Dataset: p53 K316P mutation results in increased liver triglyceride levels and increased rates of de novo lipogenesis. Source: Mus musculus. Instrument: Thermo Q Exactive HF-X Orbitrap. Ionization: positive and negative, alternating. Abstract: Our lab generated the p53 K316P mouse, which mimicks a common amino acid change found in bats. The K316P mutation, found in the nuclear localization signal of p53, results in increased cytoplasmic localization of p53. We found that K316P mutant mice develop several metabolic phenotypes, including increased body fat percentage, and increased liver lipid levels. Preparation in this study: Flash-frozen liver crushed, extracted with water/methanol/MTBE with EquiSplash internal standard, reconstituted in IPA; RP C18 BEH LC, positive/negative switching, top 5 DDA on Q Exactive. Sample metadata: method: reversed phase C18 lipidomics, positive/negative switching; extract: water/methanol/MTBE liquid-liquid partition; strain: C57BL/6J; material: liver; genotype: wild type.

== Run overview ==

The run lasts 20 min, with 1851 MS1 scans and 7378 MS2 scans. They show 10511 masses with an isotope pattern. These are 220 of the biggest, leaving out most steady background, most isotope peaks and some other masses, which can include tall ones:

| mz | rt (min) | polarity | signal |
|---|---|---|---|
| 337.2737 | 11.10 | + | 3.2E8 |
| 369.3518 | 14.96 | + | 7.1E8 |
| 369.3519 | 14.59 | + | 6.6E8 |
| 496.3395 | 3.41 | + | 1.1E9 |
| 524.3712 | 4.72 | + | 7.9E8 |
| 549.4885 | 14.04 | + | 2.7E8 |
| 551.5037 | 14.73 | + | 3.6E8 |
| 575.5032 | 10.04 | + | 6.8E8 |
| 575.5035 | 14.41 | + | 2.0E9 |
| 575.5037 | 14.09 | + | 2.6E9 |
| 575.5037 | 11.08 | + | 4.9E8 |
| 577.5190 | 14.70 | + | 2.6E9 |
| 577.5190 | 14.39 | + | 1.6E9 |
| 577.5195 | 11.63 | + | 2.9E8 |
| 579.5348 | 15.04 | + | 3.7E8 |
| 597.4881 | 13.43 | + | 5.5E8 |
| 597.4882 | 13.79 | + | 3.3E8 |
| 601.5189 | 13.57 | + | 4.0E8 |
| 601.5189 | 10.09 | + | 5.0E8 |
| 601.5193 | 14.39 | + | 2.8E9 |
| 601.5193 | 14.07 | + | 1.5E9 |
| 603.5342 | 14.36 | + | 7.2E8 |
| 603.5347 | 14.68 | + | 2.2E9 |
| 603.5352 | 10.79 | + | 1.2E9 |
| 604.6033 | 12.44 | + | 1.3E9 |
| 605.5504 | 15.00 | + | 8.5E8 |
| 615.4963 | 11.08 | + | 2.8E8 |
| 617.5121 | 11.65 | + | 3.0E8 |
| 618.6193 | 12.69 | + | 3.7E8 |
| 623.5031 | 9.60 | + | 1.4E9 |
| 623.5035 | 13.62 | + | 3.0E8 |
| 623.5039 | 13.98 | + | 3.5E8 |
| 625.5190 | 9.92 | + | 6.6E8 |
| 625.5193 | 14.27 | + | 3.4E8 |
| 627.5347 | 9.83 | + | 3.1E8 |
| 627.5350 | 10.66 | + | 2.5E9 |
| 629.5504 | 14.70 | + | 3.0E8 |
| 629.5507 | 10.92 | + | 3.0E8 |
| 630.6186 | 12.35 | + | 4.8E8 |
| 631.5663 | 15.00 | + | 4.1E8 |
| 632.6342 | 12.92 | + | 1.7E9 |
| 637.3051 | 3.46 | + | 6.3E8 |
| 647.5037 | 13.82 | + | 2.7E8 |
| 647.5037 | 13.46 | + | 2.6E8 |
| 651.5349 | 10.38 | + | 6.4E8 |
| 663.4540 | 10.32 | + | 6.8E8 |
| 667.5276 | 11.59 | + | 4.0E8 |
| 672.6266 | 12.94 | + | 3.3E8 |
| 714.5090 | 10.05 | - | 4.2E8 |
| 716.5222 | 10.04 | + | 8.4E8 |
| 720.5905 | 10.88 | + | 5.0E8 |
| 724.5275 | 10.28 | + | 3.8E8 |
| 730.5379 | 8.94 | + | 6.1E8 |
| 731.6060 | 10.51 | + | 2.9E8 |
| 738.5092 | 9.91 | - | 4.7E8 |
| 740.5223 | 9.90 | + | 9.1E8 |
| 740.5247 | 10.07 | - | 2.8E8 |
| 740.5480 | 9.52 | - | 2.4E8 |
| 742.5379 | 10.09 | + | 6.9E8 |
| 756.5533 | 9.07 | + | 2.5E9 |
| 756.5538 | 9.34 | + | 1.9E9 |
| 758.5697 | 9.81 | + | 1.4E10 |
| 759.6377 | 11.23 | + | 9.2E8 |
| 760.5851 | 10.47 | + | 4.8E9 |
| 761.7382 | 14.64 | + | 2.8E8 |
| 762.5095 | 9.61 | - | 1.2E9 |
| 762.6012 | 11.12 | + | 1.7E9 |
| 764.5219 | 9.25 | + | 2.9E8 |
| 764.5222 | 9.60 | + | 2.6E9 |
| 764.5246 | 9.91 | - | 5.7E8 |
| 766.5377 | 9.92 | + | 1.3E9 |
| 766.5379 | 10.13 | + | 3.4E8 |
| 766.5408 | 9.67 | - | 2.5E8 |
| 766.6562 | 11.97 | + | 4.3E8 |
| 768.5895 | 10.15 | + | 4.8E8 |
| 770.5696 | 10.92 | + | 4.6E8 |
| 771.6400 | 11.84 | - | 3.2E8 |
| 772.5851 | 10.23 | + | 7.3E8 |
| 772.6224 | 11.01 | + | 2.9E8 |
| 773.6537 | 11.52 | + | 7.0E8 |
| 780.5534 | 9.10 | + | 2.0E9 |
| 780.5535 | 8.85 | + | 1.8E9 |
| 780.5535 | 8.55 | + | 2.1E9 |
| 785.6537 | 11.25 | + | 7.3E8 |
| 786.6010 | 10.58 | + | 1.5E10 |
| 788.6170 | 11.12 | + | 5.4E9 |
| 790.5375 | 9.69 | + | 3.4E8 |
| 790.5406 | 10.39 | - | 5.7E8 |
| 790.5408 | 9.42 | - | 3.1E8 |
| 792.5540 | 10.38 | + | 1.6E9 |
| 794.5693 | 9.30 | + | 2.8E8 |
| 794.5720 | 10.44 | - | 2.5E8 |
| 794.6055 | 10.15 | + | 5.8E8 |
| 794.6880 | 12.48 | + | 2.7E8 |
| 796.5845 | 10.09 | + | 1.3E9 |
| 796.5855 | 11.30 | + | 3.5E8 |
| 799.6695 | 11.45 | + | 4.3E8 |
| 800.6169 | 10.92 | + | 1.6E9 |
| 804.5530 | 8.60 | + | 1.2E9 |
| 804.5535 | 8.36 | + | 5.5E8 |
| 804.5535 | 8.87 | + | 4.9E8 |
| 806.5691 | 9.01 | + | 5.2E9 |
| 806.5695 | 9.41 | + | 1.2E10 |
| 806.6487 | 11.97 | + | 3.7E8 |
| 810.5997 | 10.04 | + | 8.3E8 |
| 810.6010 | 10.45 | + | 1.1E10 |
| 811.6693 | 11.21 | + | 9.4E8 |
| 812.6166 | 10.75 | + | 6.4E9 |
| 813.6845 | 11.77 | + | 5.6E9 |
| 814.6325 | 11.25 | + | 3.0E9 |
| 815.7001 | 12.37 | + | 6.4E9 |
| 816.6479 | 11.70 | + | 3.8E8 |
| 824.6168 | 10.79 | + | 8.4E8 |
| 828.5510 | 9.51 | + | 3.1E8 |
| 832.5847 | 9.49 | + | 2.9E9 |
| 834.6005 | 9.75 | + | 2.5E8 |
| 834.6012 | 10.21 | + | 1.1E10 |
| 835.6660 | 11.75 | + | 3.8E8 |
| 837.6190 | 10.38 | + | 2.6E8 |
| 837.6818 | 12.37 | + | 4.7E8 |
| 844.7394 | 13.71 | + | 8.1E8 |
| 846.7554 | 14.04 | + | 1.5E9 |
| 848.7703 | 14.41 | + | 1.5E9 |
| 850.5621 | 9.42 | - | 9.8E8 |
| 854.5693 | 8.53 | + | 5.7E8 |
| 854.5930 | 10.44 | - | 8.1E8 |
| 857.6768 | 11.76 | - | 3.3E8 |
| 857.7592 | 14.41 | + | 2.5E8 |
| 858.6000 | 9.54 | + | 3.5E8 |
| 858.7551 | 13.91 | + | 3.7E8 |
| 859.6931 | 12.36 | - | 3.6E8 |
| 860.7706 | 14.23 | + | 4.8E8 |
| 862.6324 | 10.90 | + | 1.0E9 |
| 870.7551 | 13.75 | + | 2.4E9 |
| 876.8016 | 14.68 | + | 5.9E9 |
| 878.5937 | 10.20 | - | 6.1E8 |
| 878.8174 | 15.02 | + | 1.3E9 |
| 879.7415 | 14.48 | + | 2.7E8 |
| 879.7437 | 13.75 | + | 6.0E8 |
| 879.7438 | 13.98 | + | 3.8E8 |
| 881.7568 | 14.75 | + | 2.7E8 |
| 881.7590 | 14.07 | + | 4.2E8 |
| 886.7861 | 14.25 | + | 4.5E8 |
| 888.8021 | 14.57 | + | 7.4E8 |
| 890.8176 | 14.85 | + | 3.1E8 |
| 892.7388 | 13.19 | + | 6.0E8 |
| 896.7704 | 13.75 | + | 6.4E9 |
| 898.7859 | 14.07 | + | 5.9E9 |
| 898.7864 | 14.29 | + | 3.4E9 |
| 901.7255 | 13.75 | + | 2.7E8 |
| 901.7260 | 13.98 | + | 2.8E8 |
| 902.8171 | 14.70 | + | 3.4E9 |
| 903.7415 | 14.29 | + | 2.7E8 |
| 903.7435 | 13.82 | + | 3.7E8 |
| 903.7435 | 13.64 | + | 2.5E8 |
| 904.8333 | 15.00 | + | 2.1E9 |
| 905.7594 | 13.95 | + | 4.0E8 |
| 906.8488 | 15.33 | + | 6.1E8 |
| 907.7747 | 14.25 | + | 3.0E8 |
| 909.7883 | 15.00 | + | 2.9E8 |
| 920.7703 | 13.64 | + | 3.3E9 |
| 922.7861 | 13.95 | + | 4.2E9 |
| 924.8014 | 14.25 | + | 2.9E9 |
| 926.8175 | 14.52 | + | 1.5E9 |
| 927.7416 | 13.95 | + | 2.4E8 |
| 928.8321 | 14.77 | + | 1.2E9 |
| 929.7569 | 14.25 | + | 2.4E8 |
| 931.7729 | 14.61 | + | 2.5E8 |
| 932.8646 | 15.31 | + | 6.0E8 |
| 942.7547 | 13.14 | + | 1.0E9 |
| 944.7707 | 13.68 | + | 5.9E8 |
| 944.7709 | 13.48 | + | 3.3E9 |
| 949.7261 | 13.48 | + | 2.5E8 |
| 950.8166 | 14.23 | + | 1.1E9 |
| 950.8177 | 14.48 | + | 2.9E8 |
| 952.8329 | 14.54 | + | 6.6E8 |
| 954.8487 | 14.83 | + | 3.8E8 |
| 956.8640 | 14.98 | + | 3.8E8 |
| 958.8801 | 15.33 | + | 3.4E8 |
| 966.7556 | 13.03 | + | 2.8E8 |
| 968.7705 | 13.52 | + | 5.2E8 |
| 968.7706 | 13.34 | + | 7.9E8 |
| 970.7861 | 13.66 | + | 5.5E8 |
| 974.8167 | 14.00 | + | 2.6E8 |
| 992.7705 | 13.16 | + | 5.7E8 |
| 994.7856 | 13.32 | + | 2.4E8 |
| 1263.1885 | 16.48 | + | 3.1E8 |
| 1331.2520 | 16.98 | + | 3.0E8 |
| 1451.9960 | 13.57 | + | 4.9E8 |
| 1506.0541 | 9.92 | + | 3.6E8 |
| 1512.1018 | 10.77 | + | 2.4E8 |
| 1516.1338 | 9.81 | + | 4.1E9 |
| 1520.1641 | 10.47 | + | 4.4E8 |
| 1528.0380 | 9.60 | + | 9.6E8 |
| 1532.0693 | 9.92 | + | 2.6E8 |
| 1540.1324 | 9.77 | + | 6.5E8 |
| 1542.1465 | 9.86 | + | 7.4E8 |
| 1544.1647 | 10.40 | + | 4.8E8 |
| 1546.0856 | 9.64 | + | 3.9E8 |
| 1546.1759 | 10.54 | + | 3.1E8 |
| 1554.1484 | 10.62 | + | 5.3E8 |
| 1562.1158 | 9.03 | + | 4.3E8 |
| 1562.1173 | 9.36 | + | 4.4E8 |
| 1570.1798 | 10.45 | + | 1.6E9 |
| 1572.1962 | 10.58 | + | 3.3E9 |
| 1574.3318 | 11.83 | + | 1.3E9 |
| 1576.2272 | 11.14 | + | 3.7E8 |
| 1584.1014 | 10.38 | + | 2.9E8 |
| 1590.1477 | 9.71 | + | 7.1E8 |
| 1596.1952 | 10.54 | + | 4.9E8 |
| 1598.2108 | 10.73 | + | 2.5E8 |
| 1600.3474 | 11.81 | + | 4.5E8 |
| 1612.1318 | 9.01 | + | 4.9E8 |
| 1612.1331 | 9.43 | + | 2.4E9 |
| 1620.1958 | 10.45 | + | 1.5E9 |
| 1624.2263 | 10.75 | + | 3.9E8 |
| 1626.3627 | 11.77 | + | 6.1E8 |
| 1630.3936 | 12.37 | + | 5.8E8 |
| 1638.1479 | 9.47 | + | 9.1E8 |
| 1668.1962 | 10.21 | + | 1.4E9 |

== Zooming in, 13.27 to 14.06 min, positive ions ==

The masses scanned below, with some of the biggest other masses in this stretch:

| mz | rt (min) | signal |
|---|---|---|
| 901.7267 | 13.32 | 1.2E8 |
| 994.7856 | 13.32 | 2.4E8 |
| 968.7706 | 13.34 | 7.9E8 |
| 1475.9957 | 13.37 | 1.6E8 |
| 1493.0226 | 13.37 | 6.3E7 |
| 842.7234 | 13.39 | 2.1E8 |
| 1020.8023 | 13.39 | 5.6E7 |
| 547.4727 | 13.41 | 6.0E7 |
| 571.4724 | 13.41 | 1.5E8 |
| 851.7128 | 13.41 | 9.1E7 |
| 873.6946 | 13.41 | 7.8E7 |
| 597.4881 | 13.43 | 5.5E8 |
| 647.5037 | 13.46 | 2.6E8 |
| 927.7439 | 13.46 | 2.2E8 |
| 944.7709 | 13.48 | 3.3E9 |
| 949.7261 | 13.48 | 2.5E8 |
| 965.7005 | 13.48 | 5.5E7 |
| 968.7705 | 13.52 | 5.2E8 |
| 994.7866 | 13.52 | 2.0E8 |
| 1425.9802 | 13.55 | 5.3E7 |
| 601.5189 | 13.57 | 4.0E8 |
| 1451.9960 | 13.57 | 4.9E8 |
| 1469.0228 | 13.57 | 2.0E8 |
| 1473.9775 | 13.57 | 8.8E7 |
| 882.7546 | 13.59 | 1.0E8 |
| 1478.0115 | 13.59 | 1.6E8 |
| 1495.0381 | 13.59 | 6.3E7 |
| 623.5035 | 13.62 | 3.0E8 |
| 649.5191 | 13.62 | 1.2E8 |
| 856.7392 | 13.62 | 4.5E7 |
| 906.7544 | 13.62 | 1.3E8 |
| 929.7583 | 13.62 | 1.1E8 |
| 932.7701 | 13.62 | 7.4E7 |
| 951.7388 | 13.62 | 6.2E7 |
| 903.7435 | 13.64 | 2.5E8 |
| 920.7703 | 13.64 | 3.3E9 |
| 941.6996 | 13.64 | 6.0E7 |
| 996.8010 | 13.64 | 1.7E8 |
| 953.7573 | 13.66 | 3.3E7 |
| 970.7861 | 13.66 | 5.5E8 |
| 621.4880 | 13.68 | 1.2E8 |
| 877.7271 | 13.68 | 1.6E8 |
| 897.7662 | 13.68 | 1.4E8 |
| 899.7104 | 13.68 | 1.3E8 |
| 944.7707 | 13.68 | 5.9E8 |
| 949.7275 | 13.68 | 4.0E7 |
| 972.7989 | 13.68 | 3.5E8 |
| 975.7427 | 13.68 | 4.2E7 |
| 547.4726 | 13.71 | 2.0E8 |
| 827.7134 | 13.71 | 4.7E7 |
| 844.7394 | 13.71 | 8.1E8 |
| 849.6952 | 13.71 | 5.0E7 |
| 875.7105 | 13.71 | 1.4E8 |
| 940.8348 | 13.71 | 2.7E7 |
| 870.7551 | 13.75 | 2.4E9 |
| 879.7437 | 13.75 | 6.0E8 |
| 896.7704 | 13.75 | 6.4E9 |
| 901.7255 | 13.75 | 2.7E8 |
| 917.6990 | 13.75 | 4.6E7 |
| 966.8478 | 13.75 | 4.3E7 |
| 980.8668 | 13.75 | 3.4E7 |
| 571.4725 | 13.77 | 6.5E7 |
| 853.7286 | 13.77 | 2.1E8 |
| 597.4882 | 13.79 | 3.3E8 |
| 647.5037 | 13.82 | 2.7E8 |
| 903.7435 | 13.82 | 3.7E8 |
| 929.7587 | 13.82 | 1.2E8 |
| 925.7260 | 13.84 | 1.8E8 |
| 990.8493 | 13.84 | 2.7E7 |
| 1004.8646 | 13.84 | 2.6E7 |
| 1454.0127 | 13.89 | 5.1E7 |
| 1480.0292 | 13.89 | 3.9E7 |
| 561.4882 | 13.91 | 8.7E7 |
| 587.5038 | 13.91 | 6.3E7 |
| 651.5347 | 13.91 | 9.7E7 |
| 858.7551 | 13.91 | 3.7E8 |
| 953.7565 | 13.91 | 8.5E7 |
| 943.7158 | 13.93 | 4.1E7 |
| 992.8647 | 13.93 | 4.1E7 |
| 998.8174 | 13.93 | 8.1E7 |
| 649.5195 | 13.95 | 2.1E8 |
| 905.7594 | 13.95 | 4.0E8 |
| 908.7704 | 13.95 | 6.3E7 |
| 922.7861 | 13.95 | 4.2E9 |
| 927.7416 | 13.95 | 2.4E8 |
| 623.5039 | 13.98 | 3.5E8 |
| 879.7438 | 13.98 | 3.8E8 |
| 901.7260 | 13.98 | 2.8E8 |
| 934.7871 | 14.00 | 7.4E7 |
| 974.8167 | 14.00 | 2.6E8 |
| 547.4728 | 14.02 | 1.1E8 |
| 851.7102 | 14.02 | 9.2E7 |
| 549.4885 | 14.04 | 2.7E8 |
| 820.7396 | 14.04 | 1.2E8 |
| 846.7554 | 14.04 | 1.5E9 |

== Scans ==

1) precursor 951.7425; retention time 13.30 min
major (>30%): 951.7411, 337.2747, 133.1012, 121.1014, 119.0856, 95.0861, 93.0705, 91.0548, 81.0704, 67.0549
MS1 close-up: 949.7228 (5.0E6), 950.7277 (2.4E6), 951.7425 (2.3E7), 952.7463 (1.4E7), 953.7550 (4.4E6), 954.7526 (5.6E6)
Small ions: 133.1012 C10H13+, 121.1014 C9H13+, 119.0856 C9H11+, 95.0861 C7H11+, 93.0705 C7H9+, 91.0548 C7H7+, 81.0704 C6H9+, 67.0549 C5H7+.

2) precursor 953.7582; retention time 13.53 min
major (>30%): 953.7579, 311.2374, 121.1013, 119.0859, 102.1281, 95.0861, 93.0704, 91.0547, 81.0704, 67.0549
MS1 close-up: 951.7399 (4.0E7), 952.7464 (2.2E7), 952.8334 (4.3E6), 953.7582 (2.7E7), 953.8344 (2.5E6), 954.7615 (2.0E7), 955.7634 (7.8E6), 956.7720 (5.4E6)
Ion formula probably C63H101O6+. Another ion of the same compound would help confirm this.
Annotated peaks: 67.0549 = C5H7+; 81.0704 = C6H9+; 91.0547 = C7H7+; 93.0704 = C7H9+; 95.0861 = C7H11+; 119.0859 = C9H11+; 121.1013 = C9H13+; 311.2374 = C22H31O+; 953.7579 = precursor

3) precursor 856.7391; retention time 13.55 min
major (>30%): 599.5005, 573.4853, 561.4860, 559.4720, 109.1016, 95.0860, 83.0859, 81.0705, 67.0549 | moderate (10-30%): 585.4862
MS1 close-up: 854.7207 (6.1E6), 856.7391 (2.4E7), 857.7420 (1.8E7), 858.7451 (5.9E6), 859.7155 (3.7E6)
Ion formula probably C54H98NO6+.
Annotated peaks: 67.0549 = C5H7+; 81.0705 = C6H9+; 83.0859 = C6H11+; 95.0860 = C7H11+; 109.1016 = C8H13+; 559.4720 = C36H63O4+

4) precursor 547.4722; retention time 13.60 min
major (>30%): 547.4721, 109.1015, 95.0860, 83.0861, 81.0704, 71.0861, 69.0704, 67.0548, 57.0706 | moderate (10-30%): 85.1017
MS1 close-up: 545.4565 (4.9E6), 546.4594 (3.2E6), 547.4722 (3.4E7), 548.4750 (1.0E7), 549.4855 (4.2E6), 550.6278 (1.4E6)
The ion is C35H63O4+.
Annotated peaks: 57.0706 = C4H9+; 67.0548 = C5H7+; 69.0704 = C5H9+; 71.0861 = C5H11+; 81.0704 = C6H9+; 83.0861 = C6H11+; 85.1017 = C6H13+; 95.0860 = C7H11+; 109.1015 = C8H13+; 547.4721 = precursor

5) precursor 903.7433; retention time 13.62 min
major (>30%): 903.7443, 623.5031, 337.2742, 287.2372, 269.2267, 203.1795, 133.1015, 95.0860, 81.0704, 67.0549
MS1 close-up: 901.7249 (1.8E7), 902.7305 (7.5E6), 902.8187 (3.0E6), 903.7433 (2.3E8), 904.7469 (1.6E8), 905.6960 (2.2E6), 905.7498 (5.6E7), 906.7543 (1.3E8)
Ion formula probably C59H99O6+.
Annotated peaks: 67.0549 = C5H7+; 81.0704 = C6H9+; 95.0860 = C7H11+; 133.1015 = C10H13+; 203.1795 = C15H23+; 269.2267 = C20H29+; 287.2372 = C20H31O+; 337.2742 = C21H37O3+; 623.5031 = C41H67O4+; 903.7443 = precursor

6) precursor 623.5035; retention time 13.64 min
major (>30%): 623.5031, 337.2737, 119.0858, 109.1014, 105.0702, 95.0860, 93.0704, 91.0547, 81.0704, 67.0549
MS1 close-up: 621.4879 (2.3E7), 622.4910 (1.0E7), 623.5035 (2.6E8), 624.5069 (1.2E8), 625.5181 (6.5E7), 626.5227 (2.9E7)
Comes out with scan 5, which has this ion among its fragments, so it may be a piece formed before the scan. Going by this scan only: Ion formula probably C41H67O4+.
Annotated peaks: 67.0549 = C5H7+; 81.0704 = C6H9+; 91.0547 = C7H7+; 93.0704 = C7H9+; 95.0860 = C7H11+; 105.0702 = C8H9+; 109.1014 = C8H13+; 119.0858 = C9H11+; 337.2737 = C21H37O3+; 623.5031 = precursor

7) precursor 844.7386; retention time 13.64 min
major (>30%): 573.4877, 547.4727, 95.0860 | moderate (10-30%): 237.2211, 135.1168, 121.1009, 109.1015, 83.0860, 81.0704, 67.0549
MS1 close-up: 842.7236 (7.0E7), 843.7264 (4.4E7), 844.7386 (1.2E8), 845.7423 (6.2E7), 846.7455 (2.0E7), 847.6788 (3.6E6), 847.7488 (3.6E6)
triacylglycerol; TG 50:4; C53H94O6; [M+NH4]+.
Annotated peaks: 67.0549 = C5H7+; 81.0704 = C6H9+; 83.0860 = C6H11+; 95.0860 = C7H11+; 109.1015 = C8H13+; 121.1009 = C9H13+; 135.1168 = C10H15+; 237.2211 = C16H29O+; 547.4727 = C35H63O4+; 573.4877 = C37H65O4+

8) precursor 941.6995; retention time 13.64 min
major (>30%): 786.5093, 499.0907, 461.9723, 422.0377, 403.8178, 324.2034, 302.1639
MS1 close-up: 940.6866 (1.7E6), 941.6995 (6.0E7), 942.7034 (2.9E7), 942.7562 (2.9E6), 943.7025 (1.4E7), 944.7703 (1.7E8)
Appears at about the same time as scan 5, and the two masses fit one molecule, C59H98O6, as [M+H]+ there and [M+K]+ here. That would make the ion C59H98KO6+.

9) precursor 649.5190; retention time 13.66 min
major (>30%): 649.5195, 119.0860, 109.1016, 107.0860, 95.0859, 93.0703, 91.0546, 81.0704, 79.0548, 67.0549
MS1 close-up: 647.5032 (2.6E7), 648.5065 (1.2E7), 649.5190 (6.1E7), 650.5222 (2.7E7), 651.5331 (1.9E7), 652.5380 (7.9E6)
Ion C43H69O4+, likely [M+H-H2O]+ of C43H70O5; structure open. Likely class: Glycerolipids.
Annotated peaks: 67.0549 = C5H7+; 79.0548 = C6H7+; 81.0704 = C6H9+; 91.0546 = C7H7+; 93.0703 = C7H9+; 95.0859 = C7H11+; 107.0860 = C8H11+; 109.1016 = C8H13+; 119.0860 = C9H11+; 649.5195 = precursor

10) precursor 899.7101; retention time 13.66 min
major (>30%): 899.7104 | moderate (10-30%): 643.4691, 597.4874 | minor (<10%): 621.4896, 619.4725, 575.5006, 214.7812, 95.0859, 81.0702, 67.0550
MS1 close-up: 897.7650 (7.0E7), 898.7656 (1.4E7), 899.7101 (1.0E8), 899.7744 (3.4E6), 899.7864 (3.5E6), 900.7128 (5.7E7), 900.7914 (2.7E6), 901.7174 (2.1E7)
Ion formula probably C57H96NaO6+.
Annotated peaks: 67.0550 = C5H7+; 81.0702 = C6H9+; 95.0859 = C7H11+; 575.5006 = C35H68NaO4+; 643.4691 = C41H64NaO4+; 899.7104 = precursor

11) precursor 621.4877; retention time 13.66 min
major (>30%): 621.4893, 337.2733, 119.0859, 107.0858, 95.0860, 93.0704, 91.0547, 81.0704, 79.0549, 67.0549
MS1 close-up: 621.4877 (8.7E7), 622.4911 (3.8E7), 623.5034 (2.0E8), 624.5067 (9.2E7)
Appears at about the same time as scan 10, which has this ion among its fragments, so it may be a piece broken off in the ion source. Going by this scan only: Ion formula probably C41H65O4+.
Annotated peaks: 67.0549 = C5H7+; 79.0549 = C6H7+; 81.0704 = C6H9+; 91.0547 = C7H7+; 93.0704 = C7H9+; 95.0860 = C7H11+; 107.0858 = C8H11+; 119.0859 = C9H11+; 621.4893 = precursor

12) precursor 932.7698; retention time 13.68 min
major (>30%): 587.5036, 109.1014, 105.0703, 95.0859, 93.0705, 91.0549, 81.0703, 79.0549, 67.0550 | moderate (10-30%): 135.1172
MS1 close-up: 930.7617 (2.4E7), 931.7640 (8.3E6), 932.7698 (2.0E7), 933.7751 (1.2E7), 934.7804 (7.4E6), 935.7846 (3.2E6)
Ion C60H102NO6+, likely [M+NH4]+ of C60H98O6; structure open. Likely class: Glycerolipids.
Annotated peaks: 67.0550 = C5H7+; 79.0549 = C6H7+; 81.0703 = C6H9+; 91.0549 = C7H7+; 93.0705 = C7H9+; 95.0859 = C7H11+; 105.0703 = C8H9+; 109.1014 = C8H13+; 135.1172 = C10H15+; 587.5036 = C38H67O4+

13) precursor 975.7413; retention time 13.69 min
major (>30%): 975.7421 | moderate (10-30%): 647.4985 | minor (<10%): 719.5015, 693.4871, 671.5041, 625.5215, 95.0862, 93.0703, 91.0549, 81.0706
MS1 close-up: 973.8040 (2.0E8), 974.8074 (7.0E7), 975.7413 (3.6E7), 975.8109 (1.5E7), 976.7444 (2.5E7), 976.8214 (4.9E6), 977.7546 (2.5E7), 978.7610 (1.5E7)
Comes out with scan 2, and the two masses fit one molecule, C63H100O6, as [M+H]+ there and [M+Na]+ here. So this ion is probably C63H100NaO6+.
Annotated peaks: 81.0706 = C6H9+; 91.0549 = C7H7+; 93.0703 = C7H9+; 95.0862 = C7H11+; 719.5015 = C47H68NaO4+; 975.7421 = precursor

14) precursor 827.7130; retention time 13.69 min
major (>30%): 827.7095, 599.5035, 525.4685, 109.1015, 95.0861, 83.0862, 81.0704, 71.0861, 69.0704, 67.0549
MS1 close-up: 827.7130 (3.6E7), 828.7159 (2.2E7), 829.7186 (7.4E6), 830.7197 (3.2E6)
Appears at about the same time as scan 7, and together they fit one molecule, C53H94O6, as [M+NH4]+ there and [M+H]+ here. Without that clue: Small ions: 109.1015 C8H13+, 95.0861 C7H11+, 83.0862 C6H11+, 81.0704 C6H9+, 71.0861 C5H11+, 69.0704 C5H9+, 67.0549 C5H7+.

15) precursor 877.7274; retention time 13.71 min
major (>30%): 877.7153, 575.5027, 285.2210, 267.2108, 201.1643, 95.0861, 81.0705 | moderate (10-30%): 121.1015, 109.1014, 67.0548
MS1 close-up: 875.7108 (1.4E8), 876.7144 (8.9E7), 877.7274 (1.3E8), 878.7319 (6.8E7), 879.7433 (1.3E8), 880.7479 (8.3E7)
Ion formula probably C57H97O6+.
Annotated peaks: 67.0548 = C5H7+; 81.0705 = C6H9+; 95.0861 = C7H11+; 109.1014 = C8H13+; 121.1015 = C9H13+; 201.1643 = C15H21+; 267.2108 = C20H27+; 285.2210 = C20H29O+; 575.5027 = C37H67O4+

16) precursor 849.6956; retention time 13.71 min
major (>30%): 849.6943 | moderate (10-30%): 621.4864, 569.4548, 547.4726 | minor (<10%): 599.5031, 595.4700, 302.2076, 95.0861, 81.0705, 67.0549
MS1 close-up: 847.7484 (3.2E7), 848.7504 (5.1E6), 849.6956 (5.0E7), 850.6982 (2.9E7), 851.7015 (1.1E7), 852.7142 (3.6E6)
Elutes with scan 7, and together they fit one molecule, C53H94O6, as [M+NH4]+ there and [M+Na]+ here. That would make the ion C53H94NaO6+.
Annotated peaks: 67.0549 = C5H7+; 81.0705 = C6H9+; 95.0861 = C7H11+; 569.4548 = C35H62NaO4+; 595.4700 = C37H64NaO4+; 621.4864 = C39H66NaO4+; 849.6943 = precursor

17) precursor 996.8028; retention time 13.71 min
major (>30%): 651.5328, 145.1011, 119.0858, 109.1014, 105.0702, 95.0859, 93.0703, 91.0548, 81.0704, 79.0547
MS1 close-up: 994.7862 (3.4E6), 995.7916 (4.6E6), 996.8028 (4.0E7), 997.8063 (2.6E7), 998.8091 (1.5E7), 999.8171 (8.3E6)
The ion is C65H106NO6+.
Annotated peaks: 79.0547 = C6H7+; 81.0704 = C6H9+; 91.0548 = C7H7+; 93.0703 = C7H9+; 95.0859 = C7H11+; 105.0702 = C8H9+; 109.1014 = C8H13+; 119.0858 = C9H11+; 145.1011 = C11H13+

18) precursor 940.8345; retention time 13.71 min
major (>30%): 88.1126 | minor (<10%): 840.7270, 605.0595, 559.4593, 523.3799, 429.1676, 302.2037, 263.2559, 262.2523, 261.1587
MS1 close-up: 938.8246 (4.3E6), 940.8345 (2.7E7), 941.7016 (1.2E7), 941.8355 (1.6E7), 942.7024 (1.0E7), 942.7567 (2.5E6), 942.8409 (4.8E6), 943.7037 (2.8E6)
Ion formula probably C60H110NO6+. A better scan would help confirm this.

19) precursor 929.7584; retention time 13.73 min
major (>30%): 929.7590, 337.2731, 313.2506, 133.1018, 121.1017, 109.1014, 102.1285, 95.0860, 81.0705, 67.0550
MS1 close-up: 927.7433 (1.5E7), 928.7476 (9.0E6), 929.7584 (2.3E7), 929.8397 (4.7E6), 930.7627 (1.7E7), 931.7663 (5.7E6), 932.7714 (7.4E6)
Ion formula probably C61H101O6+.
Annotated peaks: 67.0550 = C5H7+; 81.0705 = C6H9+; 95.0860 = C7H11+; 109.1014 = C8H13+; 121.1017 = C9H13+; 133.1018 = C10H13+; 929.7590 = precursor

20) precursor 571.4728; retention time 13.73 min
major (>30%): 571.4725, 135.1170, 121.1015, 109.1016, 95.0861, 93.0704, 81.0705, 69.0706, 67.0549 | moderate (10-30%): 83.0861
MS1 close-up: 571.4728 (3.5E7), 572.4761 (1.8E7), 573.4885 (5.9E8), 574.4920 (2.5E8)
Ion formula probably C35H64NaO4+. Another ion of the same compound would help confirm this.
Annotated peaks: 67.0549 = C5H7+; 69.0706 = C5H9+; 81.0705 = C6H9+; 83.0861 = C6H11+; 93.0704 = C7H9+; 95.0861 = C7H11+; 109.1016 = C8H13+; 121.1015 = C9H13+; 135.1170 = C10H15+; 571.4725 = precursor

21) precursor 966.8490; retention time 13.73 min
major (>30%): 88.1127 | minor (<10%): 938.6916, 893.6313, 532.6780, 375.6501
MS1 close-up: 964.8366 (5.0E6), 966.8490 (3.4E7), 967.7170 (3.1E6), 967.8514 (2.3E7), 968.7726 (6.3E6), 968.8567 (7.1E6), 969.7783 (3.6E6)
Ion formula probably C62H112NO6+.

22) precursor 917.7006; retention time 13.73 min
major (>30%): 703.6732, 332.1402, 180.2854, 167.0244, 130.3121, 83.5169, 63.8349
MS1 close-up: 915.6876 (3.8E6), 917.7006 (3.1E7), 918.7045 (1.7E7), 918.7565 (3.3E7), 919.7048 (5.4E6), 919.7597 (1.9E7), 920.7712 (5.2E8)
The ion is C57H98KO6+. Another ion of the same compound would help confirm this. Much of the strong signal is not assigned to this ion.

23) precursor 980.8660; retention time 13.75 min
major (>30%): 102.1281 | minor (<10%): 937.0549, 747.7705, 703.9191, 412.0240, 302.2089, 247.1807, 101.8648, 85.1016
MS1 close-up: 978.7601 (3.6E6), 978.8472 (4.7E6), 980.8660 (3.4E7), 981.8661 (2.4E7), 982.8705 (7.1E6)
Ion formula probably C63H114NO6+.

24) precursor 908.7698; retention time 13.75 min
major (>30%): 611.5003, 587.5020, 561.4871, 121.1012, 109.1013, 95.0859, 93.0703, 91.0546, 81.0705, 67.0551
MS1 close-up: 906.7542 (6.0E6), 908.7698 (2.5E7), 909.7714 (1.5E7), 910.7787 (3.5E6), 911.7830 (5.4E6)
The ion is C58H102NO6+.
Annotated peaks: 67.0551 = C5H7+; 81.0705 = C6H9+; 91.0546 = C7H7+; 93.0703 = C7H9+; 95.0859 = C7H11+; 109.1013 = C8H13+; 121.1012 = C9H13+

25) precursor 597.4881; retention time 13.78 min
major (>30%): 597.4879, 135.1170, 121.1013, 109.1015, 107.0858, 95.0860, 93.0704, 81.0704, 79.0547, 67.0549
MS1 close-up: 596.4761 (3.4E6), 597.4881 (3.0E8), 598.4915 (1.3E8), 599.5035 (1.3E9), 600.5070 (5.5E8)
Ion formula probably C39H65O4+.
Annotated peaks: 67.0549 = C5H7+; 79.0547 = C6H7+; 81.0704 = C6H9+; 93.0704 = C7H9+; 95.0860 = C7H11+; 107.0858 = C8H11+; 109.1015 = C8H13+; 121.1013 = C9H13+; 135.1170 = C10H15+; 597.4879 = precursor

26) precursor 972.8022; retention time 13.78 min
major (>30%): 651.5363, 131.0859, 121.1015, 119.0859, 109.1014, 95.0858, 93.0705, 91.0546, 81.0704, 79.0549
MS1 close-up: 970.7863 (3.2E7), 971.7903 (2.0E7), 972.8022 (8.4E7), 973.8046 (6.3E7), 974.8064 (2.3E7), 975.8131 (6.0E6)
The ion is C63H106NO6+. Likely class: Glycerolipids.
Annotated peaks: 79.0549 = C6H7+; 81.0704 = C6H9+; 91.0546 = C7H7+; 93.0705 = C7H9+; 95.0858 = C7H11+; 109.1014 = C8H13+; 119.0859 = C9H11+; 121.1015 = C9H13+; 131.0859 = C10H11+; 651.5363 = C43H71O4+

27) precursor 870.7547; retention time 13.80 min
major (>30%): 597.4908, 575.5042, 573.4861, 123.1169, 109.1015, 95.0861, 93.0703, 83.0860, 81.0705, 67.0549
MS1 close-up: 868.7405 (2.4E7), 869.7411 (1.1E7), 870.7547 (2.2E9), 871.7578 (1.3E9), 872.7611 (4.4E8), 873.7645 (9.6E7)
[M+NH4]+ of TG 52:5, C55H96O6 (rule-based lipid annotation).
Annotated peaks: 67.0549 = C5H7+; 81.0705 = C6H9+; 83.0860 = C6H11+; 93.0703 = C7H9+; 95.0861 = C7H11+; 109.1015 = C8H13+; 123.1169 = C9H15+; 575.5042 = C37H67O4+; 597.4908 = C39H65O4+

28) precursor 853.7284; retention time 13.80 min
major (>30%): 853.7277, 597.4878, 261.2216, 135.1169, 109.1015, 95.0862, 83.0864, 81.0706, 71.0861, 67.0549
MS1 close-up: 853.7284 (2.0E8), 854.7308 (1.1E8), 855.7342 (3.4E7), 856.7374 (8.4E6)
Elutes with scan 27, and the two masses fit one molecule, C55H96O6, as [M+NH4]+ there and [M+H]+ here. That would make the ion C55H97O6+.
Annotated peaks: 67.0549 = C5H7+; 71.0861 = C5H11+; 81.0706 = C6H9+; 83.0864 = C6H11+; 95.0862 = C7H11+; 109.1015 = C8H13+; 135.1169 = C10H15+; 261.2216 = C18H29O+; 597.4878 = C39H65O4+; 853.7277 = precursor

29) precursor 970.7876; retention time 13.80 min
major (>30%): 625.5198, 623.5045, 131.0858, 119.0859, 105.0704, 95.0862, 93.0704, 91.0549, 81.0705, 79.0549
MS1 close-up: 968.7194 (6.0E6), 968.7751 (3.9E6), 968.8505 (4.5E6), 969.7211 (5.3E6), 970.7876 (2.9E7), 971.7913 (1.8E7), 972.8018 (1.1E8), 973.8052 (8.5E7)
This mass peaks at the same time as that of scan 2, and the two masses fit one molecule, C63H100O6, as [M+H]+ there and [M+NH4]+ here. triacylglycerol; TG 60:11; C63H100O6; [M+NH4]+. Only the total of carbons and double bonds is known.
Annotated peaks: 79.0549 = C6H7+; 81.0705 = C6H9+; 91.0549 = C7H7+; 93.0704 = C7H9+; 95.0862 = C7H11+; 105.0704 = C8H9+; 119.0859 = C9H11+; 131.0858 = C10H11+; 623.5045 = C41H67O4+; 625.5198 = C41H69O4+

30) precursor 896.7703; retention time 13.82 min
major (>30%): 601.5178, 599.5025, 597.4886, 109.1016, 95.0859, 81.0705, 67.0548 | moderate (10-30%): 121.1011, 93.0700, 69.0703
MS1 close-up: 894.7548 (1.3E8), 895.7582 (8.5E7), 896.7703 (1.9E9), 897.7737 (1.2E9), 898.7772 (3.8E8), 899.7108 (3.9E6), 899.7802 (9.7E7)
Comes out with scan 22, and together they fit one molecule, C57H98O6, as [M+K]+ there and [M+NH4]+ here. triacylglycerol; TG 54:6; C57H98O6; [M+NH4]+.
Annotated peaks: 67.0548 = C5H7+; 69.0703 = C5H9+; 81.0705 = C6H9+; 93.0700 = C7H9+; 95.0859 = C7H11+; 109.1016 = C8H13+; 121.1011 = C9H13+; 597.4886 = C39H65O4+

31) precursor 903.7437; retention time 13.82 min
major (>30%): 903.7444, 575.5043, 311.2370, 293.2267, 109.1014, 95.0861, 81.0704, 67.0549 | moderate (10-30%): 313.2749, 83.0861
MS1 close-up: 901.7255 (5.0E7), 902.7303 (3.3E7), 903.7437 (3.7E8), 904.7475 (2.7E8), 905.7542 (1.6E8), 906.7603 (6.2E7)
Ion formula probably C59H99O6+.
Annotated peaks: 67.0549 = C5H7+; 81.0704 = C6H9+; 83.0861 = C6H11+; 95.0861 = C7H11+; 109.1014 = C8H13+; 293.2267 = C22H29+; 311.2370 = C22H31O+; 313.2749 = C19H37O3+; 575.5043 = C37H67O4+; 903.7444 = precursor

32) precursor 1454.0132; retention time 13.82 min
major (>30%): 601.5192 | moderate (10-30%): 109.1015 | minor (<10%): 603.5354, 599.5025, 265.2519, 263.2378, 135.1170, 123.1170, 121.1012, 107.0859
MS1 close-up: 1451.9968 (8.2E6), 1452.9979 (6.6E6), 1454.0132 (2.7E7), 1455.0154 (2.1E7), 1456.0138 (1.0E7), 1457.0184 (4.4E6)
Ion formula probably C81H147O17P2+. A better scan would help confirm this. Much of the strong signal is not assigned to this ion.

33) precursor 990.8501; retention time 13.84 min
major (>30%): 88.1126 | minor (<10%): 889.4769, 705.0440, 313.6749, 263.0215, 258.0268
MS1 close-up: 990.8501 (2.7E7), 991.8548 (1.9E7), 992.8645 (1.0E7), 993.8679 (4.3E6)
Ion formula probably C64H112NO6+.

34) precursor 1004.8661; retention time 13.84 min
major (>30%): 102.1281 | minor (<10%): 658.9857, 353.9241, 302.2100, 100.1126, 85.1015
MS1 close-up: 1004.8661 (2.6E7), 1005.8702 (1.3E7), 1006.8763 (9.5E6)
Ion formula probably C65H114NO6+. A better scan would help confirm this.

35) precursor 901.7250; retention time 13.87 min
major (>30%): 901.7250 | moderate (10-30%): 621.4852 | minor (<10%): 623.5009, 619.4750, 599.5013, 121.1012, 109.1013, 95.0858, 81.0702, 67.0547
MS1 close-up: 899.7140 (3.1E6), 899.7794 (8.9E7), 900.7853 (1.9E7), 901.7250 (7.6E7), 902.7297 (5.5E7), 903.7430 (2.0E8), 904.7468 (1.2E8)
Ion C57H98NaO6+, likely [M+Na]+ of C57H98O6; structure open.
Annotated peaks: 67.0547 = C5H7+; 81.0702 = C6H9+; 95.0858 = C7H11+; 109.1013 = C8H13+; 121.1012 = C9H13+; 599.5013 = C37H68NaO4+; 619.4750 = C41H63O4+; 621.4852 = C39H66NaO4+; 623.5009 = C39H68NaO4+; 901.7250 = precursor

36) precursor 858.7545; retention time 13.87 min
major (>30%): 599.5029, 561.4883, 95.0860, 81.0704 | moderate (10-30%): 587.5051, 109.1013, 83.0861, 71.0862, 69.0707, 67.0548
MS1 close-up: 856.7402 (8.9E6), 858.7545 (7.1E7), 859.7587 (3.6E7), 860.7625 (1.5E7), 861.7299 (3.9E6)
[M+NH4]+ of TG 51:4, C54H96O6 (rule-based lipid annotation).
Annotated peaks: 67.0548 = C5H7+; 69.0707 = C5H9+; 71.0862 = C5H11+; 81.0704 = C6H9+; 83.0861 = C6H11+; 95.0860 = C7H11+; 109.1013 = C8H13+; 561.4883 = C36H65O4+; 587.5051 = C38H67O4+; 599.5029 = C39H67O4+

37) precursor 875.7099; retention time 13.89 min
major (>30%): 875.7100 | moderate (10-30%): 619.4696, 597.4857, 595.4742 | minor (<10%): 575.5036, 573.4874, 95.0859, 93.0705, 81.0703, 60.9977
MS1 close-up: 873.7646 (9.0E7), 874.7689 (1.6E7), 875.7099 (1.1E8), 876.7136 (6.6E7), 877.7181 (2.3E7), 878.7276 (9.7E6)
Elutes with scan 27, and the two masses fit one molecule, C55H96O6, as [M+NH4]+ there and [M+Na]+ here. The ion is then C55H96NaO6+.
Annotated peaks: 81.0703 = C6H9+; 93.0705 = C7H9+; 95.0859 = C7H11+; 597.4857 = C37H66NaO4+; 619.4696 = C39H64NaO4+; 875.7100 = precursor

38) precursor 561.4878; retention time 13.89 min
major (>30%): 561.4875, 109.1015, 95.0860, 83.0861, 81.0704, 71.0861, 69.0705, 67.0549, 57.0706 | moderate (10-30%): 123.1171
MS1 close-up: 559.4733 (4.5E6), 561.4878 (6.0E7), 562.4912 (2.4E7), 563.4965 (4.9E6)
Comes out with scan 36, whose fragments include this mass, so it may be a piece broken off in the ion source. Going by this scan only: The ion is C36H65O4+.
Annotated peaks: 57.0706 = C4H9+; 67.0549 = C5H7+; 69.0705 = C5H9+; 71.0861 = C5H11+; 81.0704 = C6H9+; 83.0861 = C6H11+; 95.0860 = C7H11+; 109.1015 = C8H13+; 123.1171 = C9H15+; 561.4875 = precursor

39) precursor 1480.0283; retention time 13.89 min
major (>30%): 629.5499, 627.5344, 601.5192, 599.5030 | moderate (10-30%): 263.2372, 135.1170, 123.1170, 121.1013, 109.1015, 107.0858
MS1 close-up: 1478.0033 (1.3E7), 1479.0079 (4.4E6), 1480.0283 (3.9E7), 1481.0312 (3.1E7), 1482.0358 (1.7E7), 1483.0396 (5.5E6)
The ion is C83H149O17P2+. Much of the strong signal is not assigned to this ion.

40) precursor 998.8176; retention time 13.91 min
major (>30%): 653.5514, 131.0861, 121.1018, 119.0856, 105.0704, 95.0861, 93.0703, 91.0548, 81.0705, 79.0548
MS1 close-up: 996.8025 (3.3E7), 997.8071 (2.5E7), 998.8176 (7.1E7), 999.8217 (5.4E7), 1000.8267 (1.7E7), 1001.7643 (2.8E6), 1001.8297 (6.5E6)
triacylglycerol; TG 62:11; C65H104O6; [M+NH4]+. Sum composition; the individual chains are not resolved.
Annotated peaks: 79.0548 = C6H7+; 81.0705 = C6H9+; 91.0548 = C7H7+; 93.0703 = C7H9+; 95.0861 = C7H11+; 105.0704 = C8H9+; 119.0856 = C9H11+; 121.1018 = C9H13+; 131.0861 = C10H11+; 653.5514 = C43H73O4+

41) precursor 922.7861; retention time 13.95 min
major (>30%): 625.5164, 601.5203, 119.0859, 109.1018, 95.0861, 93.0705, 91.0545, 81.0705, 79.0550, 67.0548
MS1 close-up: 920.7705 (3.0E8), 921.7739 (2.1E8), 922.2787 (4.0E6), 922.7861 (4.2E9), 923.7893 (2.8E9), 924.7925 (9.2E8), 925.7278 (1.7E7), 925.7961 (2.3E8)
Lipid: TG 56:7 (C59H100O6, [M+NH4]+). Only the total of carbons and double bonds is known.
Annotated peaks: 67.0548 = C5H7+; 79.0550 = C6H7+; 81.0705 = C6H9+; 91.0545 = C7H7+; 93.0705 = C7H9+; 95.0861 = C7H11+; 109.1018 = C8H13+; 119.0859 = C9H11+; 601.5203 = C39H69O4+

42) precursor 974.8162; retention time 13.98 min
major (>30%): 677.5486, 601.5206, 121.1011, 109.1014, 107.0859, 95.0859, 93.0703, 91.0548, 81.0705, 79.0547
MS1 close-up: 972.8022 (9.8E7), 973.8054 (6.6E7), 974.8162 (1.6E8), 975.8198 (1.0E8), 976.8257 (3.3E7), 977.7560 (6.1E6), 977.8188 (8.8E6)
Level 3: TG 60:9 | C63H104O6 | [M+NH4]+.
Annotated peaks: 79.0547 = C6H7+; 81.0705 = C6H9+; 91.0548 = C7H7+; 93.0703 = C7H9+; 95.0859 = C7H11+; 107.0859 = C8H11+; 109.1014 = C8H13+; 121.1011 = C9H13+; 601.5206 = C39H69O4+

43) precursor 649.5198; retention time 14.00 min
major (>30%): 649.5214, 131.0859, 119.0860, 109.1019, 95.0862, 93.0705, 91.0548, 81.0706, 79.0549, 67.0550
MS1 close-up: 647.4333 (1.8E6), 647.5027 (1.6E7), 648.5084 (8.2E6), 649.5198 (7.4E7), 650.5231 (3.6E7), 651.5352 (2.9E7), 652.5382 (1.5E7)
Ion C43H69O4+, likely [M+H-H2O]+ of C43H70O5; structure open.
Annotated peaks: 67.0550 = C5H7+; 79.0549 = C6H7+; 81.0706 = C6H9+; 91.0548 = C7H7+; 93.0705 = C7H9+; 95.0862 = C7H11+; 109.1019 = C8H13+; 119.0860 = C9H11+; 131.0859 = C10H11+; 649.5214 = precursor

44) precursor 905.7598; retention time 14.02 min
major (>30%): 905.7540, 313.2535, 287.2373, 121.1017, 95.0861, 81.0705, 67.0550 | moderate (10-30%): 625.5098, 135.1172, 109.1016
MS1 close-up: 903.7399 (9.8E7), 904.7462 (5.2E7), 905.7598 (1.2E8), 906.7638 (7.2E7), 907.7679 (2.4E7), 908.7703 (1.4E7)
Elutes with scan 41, and together they fit one molecule, C59H100O6, as [M+NH4]+ there and [M+H]+ here. Without that clue: Small ions: 135.1172 C10H15+, 121.1017 C9H13+, 109.1016 C8H13+, 95.0861 C7H11+, 81.0705 C6H9+, 67.0550 C5H7+.

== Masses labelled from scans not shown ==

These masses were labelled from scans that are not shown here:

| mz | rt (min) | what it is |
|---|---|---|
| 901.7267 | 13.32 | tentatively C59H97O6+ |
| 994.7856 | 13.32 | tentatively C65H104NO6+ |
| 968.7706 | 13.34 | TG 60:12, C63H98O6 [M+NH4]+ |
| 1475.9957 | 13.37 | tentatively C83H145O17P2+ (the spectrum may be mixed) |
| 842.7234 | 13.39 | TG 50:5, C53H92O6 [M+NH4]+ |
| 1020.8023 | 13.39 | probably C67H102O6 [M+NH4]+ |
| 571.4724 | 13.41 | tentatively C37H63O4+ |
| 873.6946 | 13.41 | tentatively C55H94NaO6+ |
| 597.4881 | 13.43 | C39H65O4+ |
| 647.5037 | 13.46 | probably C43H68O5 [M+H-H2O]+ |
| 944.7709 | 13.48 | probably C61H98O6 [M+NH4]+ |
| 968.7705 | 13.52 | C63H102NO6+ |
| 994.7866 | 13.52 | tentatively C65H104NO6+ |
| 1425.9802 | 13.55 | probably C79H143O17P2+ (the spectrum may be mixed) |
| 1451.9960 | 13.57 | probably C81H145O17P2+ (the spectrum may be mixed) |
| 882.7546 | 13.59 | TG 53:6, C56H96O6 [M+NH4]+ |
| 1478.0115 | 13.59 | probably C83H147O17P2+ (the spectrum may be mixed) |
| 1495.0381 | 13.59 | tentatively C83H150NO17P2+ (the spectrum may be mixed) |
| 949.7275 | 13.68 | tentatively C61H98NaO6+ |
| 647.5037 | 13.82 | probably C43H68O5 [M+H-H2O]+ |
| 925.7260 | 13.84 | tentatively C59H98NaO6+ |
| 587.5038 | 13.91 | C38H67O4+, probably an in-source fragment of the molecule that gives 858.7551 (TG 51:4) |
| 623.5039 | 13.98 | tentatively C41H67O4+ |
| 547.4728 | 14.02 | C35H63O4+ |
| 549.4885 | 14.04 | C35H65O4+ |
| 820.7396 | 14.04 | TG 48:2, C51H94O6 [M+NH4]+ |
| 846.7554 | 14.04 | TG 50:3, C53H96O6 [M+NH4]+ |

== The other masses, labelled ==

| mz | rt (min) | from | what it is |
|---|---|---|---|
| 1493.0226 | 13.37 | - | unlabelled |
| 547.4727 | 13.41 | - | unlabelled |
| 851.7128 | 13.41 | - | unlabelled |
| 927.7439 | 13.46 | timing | probably [M+H]+ of the molecule that gives 944.7709 (C61H98O6) |
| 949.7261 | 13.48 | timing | probably [M+Na]+ of the molecule that gives 944.7709 (C61H98O6) |
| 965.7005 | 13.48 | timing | probably [M+K]+ of the molecule that gives 944.7709 (C61H98O6) |
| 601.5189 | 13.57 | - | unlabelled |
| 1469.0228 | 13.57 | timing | probably [M+NH4]+ of the molecule that gives 1451.9960 (C81H144O17P2) |
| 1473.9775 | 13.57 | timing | probably [M+Na]+ of the molecule that gives 1451.9960 (C81H144O17P2) |
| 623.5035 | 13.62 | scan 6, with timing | C41H67O4+, probably an in-source fragment of the molecule that gives 903.7435 (tentatively C59H98O6) |
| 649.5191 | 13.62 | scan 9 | probably C43H70O5 [M+H-H2O]+ |
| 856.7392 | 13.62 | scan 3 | tentatively C54H98NO6+ |
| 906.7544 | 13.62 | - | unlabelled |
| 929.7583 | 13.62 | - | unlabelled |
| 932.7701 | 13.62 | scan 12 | probably C60H98O6 [M+NH4]+ |
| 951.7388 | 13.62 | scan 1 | unlabelled |
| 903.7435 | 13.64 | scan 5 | tentatively C59H99O6+, which with 920.7703, 941.6996 and 623.5035 fits [M+H]+ of C59H98O6 |
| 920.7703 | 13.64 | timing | probably [M+NH4]+ of the molecule that gives 903.7435 (tentatively C59H98O6) |
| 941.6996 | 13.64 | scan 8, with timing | probably [M+K]+ of the molecule that gives 903.7435 (tentatively C59H98O6) |
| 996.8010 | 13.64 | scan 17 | C65H106NO6+ |
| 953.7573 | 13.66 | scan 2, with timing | probably [M+H]+ of the molecule that gives 970.7861 (TG 60:11) |
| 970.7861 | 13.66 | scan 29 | TG 60:11, C63H100O6 [M+NH4]+ |
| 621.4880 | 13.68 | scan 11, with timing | C41H65O4+, probably an in-source fragment of the molecule that gives 899.7104 (tentatively C57H96NaO6+) |
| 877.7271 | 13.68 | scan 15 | tentatively C57H97O6+ |
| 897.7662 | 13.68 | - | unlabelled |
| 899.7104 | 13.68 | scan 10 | tentatively C57H96NaO6+ |
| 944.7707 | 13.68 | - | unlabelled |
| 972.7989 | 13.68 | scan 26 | C63H106NO6+ |
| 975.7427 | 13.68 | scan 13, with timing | probably [M+Na]+ of the molecule that gives 970.7861 (TG 60:11) |
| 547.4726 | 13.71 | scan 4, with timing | C35H63O4+, probably an in-source fragment of the molecule that gives 844.7394 (TG 50:4) |
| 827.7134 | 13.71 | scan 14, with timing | probably [M+H]+ of the molecule that gives 844.7394 (TG 50:4) |
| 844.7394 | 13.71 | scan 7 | TG 50:4, C53H94O6 [M+NH4]+ |
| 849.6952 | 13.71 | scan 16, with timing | probably [M+Na]+ of the molecule that gives 844.7394 (TG 50:4) |
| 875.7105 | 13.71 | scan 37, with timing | probably [M+Na]+ of the molecule that gives 870.7551 (TG 52:5) |
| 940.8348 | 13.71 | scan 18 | tentatively C60H110NO6+ |
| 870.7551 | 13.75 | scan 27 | TG 52:5, C55H96O6 [M+NH4]+ |
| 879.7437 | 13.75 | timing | probably [M+H]+ of the molecule that gives 896.7704 (TG 54:6) |
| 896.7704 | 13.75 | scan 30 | TG 54:6, C57H98O6 [M+NH4]+ |
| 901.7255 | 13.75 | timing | probably [M+Na]+ of the molecule that gives 896.7704 (TG 54:6) |
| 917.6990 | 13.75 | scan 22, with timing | probably [M+K]+ of the molecule that gives 896.7704 (TG 54:6) |
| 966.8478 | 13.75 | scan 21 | tentatively C62H112NO6+ |
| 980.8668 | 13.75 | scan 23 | tentatively C63H114NO6+ |
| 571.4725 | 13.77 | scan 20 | tentatively C35H64NaO4+ |
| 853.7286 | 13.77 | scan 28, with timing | probably [M+H]+ of the molecule that gives 870.7551 (TG 52:5) |
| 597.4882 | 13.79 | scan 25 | tentatively C39H65O4+ |
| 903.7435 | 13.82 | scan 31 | tentatively C59H99O6+ |
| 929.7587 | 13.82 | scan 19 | tentatively C61H101O6+ |
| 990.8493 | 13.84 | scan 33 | tentatively C64H112NO6+ |
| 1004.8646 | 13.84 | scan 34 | tentatively C65H114NO6+ |
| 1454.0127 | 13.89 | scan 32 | tentatively C81H147O17P2+ (the spectrum may be mixed) |
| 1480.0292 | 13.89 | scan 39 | probably C83H149O17P2+ (the spectrum may be mixed) |
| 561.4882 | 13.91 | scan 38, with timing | C36H65O4+, probably an in-source fragment of the molecule that gives 858.7551 (TG 51:4) |
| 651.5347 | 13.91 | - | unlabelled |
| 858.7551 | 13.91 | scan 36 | TG 51:4, C54H96O6 [M+NH4]+ |
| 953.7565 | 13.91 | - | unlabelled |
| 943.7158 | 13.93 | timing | probably [M+K]+ of the molecule that gives 922.7861 (TG 56:7) |
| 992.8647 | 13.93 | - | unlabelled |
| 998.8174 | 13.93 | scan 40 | TG 62:11, C65H104O6 [M+NH4]+ |
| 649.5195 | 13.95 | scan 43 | probably C43H70O5 [M+H-H2O]+ |
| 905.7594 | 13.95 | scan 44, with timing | probably [M+H]+ of the molecule that gives 922.7861 (TG 56:7) |
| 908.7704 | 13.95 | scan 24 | C58H102NO6+ |
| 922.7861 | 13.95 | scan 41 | TG 56:7, C59H100O6 [M+NH4]+ |
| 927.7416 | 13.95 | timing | probably [M+Na]+ of the molecule that gives 922.7861 (TG 56:7) |
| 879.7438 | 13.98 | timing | probably [M+H]+ of the molecule that gives 901.7260 (C57H98O6) |
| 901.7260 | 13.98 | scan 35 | probably C57H98O6 [M+Na]+ |
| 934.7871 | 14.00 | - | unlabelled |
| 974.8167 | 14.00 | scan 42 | TG 60:9, C63H104O6 [M+NH4]+ |
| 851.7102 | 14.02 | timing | probably [M+Na]+ of the molecule that gives 846.7554 (TG 50:3) |

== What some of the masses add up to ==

- At 13.48 min, 4 masses probably come from one molecule, C61H98O6: 944.7709 [M+NH4]+, 927.7439 [M+H]+, 949.7261 [M+Na]+ and 965.7005 [M+K]+.
- At 13.57 min, 3 masses probably come from one molecule, C81H144O17P2: 1451.9960 [M+H]+, 1473.9775 [M+Na]+ and 1469.0228 [M+NH4]+.
- At 13.64 min, 4 masses probably come from one molecule, C59H98O6: 903.7435 [M+H]+, 920.7703 [M+NH4]+, 941.6996 [M+K]+ and 623.5035 fragment.
- At 13.66 min, 3 masses probably come from one molecule, TG 60:11 (C63H100O6): 970.7861 [M+NH4]+, 953.7573 [M+H]+ and 975.7427 [M+Na]+.
- At 13.71 min, 4 masses probably come from one molecule, TG 50:4 (C53H94O6): 844.7394 [M+NH4]+, 827.7134 [M+H]+, 849.6952 [M+Na]+ and 547.4726 fragment.
- At 13.75 min, 4 masses probably come from one molecule, TG 54:6 (C57H98O6): 896.7704 [M+NH4]+, 879.7437 [M+H]+, 901.7255 [M+Na]+ and 917.6990 [M+K]+.
- At 13.75 min, 3 masses probably come from one molecule, TG 52:5 (C55H96O6): 870.7551 [M+NH4]+, 853.7286 [M+H]+ and 875.7105 [M+Na]+.
- At 13.91 min, 3 masses probably come from one molecule, TG 51:4 (C54H96O6): 858.7551 [M+NH4]+, 561.4882 fragment and 587.5038 fragment.
- At 13.95 min, 4 masses probably come from one molecule, TG 56:7 (C59H100O6): 922.7861 [M+NH4]+, 905.7594 [M+H]+, 927.7416 [M+Na]+ and 943.7158 [M+K]+.
- At 13.98 min, 2 masses probably come from one molecule, C57H98O6: 901.7260 [M+Na]+ and 879.7438 [M+H]+.
- At 14.04 min, 2 masses probably come from one molecule, TG 50:3 (C53H96O6): 846.7554 [M+NH4]+ and 851.7102 [M+Na]+.